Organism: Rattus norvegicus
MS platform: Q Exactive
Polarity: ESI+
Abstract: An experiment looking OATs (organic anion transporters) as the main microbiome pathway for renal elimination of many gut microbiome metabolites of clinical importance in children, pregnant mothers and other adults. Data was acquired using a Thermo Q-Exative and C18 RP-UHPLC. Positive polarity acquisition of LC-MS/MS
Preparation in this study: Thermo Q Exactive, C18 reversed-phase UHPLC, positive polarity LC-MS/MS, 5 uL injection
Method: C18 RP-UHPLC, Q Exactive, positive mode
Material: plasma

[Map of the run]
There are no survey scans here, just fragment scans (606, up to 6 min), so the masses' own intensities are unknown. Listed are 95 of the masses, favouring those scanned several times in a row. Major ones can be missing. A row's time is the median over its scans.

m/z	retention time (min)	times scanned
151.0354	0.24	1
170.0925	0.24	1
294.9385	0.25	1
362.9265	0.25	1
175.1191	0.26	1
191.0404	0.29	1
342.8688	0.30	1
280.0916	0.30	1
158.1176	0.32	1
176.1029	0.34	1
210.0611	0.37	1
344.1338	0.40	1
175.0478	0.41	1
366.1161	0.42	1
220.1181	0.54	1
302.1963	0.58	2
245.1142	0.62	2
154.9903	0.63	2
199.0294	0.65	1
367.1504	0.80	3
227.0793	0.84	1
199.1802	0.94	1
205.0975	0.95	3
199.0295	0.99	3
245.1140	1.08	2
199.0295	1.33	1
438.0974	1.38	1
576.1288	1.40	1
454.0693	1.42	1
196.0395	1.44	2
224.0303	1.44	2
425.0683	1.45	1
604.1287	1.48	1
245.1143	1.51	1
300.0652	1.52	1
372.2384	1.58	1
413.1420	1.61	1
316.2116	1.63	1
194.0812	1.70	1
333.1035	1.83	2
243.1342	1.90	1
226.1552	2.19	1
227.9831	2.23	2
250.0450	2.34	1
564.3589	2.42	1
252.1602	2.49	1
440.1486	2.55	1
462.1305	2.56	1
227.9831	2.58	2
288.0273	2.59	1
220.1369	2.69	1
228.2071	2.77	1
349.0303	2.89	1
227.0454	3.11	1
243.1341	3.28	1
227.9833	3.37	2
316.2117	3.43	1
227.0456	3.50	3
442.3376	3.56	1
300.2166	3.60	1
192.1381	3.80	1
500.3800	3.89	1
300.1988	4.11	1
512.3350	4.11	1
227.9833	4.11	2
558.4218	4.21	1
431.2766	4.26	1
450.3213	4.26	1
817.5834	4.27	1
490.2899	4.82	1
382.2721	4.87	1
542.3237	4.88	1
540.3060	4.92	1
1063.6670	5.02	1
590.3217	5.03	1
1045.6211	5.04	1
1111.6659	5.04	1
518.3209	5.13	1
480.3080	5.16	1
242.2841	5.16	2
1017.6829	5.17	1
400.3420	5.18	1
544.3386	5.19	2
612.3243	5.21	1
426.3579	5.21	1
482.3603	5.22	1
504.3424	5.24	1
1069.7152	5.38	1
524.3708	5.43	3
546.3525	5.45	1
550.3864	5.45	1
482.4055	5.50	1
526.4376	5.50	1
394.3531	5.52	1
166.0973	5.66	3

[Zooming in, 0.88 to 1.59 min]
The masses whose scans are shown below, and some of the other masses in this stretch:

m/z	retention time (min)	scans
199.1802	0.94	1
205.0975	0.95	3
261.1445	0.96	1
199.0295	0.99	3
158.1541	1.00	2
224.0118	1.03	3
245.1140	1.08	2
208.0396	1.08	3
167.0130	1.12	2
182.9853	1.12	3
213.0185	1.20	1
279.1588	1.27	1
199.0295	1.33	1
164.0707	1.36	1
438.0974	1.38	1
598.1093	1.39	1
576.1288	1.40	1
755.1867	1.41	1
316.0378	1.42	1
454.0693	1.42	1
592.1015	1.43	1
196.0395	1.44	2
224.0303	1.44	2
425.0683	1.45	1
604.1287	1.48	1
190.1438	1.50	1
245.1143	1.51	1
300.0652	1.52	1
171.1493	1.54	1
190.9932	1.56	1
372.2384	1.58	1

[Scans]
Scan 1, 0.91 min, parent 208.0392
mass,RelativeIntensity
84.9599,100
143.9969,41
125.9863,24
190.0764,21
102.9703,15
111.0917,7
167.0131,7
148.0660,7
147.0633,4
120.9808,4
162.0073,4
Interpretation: Likely calcium adduct ion: CaC7H10N3O2+. A better scan would help confirm this. Confidence 0.79.

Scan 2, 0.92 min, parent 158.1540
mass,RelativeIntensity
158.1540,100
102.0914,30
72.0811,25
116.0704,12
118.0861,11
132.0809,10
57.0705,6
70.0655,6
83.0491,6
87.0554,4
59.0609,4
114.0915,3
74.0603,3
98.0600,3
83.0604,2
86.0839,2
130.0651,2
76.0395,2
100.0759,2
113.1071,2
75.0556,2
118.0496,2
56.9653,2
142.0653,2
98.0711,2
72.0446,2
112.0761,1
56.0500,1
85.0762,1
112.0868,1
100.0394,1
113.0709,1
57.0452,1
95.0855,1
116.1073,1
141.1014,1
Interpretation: Neutral losses: C4H8 to 102.0914. Fragment formulas: 102.0914 C5H12NO+, 72.0811 C4H10N+. Likely formula C9H19NO ([M+H]+, ion C9H20NO+). Confidence 0.76.

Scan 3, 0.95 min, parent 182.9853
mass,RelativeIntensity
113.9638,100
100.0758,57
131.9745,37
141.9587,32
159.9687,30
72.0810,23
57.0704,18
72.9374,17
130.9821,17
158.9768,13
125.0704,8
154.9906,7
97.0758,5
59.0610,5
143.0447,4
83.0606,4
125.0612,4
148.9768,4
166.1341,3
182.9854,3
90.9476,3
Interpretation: Reads as inorganic or metal-containing ion. Confidence 0.80.

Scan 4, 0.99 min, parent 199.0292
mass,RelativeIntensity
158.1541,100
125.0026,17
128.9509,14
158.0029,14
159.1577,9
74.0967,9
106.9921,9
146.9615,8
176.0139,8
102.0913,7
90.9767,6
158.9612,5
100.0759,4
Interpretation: Likely iron adduct ion: FeC7H13NO2+. Confidence 0.97.

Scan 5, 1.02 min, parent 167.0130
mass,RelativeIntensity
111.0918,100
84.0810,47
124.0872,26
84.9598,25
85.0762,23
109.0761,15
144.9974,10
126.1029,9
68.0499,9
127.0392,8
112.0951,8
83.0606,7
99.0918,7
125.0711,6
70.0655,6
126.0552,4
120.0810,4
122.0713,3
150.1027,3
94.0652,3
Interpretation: Not annotated.

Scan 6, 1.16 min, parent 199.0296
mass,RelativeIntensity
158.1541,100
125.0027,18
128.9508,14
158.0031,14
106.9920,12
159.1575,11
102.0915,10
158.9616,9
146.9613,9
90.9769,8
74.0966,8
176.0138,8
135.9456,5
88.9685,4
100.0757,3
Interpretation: Likely iron adduct ion: FeC7H13NO2+. Confidence 0.97.

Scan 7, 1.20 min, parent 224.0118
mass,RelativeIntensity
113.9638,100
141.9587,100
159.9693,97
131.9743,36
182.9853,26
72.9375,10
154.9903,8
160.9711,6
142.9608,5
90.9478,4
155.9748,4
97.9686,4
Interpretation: Reads as inorganic or metal-containing ion. Confidence 0.80.

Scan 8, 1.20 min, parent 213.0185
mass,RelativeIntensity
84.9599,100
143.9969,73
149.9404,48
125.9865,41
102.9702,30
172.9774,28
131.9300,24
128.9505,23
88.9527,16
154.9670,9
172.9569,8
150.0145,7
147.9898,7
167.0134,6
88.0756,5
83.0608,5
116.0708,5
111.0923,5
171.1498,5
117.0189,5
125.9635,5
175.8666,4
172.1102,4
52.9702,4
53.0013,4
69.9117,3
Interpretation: Reads as inorganic or metal-containing ion. Confidence 0.80.

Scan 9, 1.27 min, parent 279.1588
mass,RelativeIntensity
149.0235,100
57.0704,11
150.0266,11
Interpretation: Fragments: 149.0235 C8H5O3+, 57.0704 C4H9+. Likely formula C16H22O4 ([M+H]+, ion C16H23O4+). Confidence 0.99.

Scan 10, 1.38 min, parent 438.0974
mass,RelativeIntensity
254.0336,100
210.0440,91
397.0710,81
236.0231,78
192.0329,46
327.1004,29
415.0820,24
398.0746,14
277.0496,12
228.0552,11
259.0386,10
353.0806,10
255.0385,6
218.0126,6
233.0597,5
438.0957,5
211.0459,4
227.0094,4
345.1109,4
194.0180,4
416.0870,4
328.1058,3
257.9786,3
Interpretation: Formula candidates: C18H20N3O8S+ 0.17.

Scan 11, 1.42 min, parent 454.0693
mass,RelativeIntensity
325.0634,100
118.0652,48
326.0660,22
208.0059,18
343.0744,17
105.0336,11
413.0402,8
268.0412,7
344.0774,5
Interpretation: By mass alone: 118.0652 C8H8N+. Formula candidates: C21H16N3O7S+ 0.23.

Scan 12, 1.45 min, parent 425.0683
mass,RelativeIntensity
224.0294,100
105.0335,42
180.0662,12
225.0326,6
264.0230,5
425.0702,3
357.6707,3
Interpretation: Formula candidates: C14H21N2O9S2+ 0.21.

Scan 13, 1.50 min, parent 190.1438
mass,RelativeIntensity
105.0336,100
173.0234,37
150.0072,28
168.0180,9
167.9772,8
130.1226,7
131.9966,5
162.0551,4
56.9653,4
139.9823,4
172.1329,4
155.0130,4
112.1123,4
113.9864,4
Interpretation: Assigned ions: 172.1329 C9H18NO2+, 130.1226 C7H16NO+. Best ion formula, uncertain: C9H20NO3+. Some main peaks are unassigned, so the spectrum may be mixed.

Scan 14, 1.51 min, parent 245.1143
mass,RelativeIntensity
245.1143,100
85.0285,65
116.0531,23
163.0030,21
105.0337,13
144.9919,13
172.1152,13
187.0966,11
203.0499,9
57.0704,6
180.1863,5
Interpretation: Best ion formula, uncertain: C11H21N2S2+. A better scan would help confirm this.

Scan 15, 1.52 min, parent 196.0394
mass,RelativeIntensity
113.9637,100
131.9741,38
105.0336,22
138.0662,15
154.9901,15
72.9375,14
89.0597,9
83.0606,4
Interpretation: No annotation.

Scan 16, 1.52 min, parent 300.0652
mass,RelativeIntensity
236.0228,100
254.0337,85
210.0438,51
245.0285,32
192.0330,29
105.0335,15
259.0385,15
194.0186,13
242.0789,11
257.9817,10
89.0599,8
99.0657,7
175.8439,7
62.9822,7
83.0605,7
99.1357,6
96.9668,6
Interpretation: By mass alone: 89.0599 C4H9O2+, 83.0605 C4H7N2+.

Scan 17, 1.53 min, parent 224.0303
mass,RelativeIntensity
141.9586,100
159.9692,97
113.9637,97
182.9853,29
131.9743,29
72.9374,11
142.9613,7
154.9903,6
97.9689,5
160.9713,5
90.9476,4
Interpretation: Reads as inorganic or metal-containing ion. Confidence 0.80.

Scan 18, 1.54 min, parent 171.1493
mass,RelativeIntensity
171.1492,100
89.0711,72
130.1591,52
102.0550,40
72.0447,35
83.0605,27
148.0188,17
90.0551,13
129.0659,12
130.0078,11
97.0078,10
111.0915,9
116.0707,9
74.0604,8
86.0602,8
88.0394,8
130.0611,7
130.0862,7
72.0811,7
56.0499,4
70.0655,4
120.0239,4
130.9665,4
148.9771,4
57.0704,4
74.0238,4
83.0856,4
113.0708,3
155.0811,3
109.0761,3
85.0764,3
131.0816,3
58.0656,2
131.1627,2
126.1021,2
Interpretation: Best ion formula, uncertain: C9H19N2O+. A better scan would help confirm this.

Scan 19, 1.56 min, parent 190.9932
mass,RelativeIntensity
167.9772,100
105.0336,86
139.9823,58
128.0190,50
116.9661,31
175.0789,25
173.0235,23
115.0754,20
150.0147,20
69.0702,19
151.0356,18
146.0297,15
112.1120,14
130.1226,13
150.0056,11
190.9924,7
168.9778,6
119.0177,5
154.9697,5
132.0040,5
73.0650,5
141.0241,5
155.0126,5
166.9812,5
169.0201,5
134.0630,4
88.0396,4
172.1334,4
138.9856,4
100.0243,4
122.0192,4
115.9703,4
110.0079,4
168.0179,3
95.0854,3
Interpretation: Reads as inorganic or metal-containing ion. A better scan would help confirm this. Confidence 0.78.

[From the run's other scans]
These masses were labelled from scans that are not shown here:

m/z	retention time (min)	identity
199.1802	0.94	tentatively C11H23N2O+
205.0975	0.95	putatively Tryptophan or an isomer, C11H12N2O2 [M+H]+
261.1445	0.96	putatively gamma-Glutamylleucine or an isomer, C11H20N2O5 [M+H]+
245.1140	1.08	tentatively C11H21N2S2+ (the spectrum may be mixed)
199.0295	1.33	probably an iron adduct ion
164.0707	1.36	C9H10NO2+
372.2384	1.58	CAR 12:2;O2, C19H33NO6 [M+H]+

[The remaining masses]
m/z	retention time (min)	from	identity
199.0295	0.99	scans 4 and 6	probably an iron adduct ion
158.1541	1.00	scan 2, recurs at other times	probably C9H19NO [M+H]+ (perhaps background, or a peak's tail)
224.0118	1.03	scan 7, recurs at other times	probably an inorganic or metal-containing ion (perhaps background, or a peak's tail)
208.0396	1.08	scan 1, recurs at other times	probably a calcium adduct ion (perhaps background, or a peak's tail)
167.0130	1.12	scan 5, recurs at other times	unknown (perhaps background, or a peak's tail)
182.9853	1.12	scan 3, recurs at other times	probably an inorganic or metal-containing ion (perhaps background, or a peak's tail)
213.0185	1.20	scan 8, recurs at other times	probably an inorganic or metal-containing ion (perhaps background, or a peak's tail)
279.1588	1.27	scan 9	probably C16H22O4 [M+H]+
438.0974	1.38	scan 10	unknown
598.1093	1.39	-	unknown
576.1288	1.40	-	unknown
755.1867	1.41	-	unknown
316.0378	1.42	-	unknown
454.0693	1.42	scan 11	unknown
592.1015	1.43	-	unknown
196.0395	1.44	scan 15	unknown
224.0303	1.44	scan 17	probably an inorganic or metal-containing ion
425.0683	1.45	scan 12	unknown
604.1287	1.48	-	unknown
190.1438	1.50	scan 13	tentatively C9H20NO3+ (the spectrum may be mixed)
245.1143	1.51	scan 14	tentatively C11H21N2S2+
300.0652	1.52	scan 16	unknown
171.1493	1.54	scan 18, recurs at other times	tentatively C9H19N2O+ (perhaps background, or a peak's tail)
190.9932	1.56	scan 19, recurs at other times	probably an inorganic or metal-containing ion (perhaps background, or a peak's tail)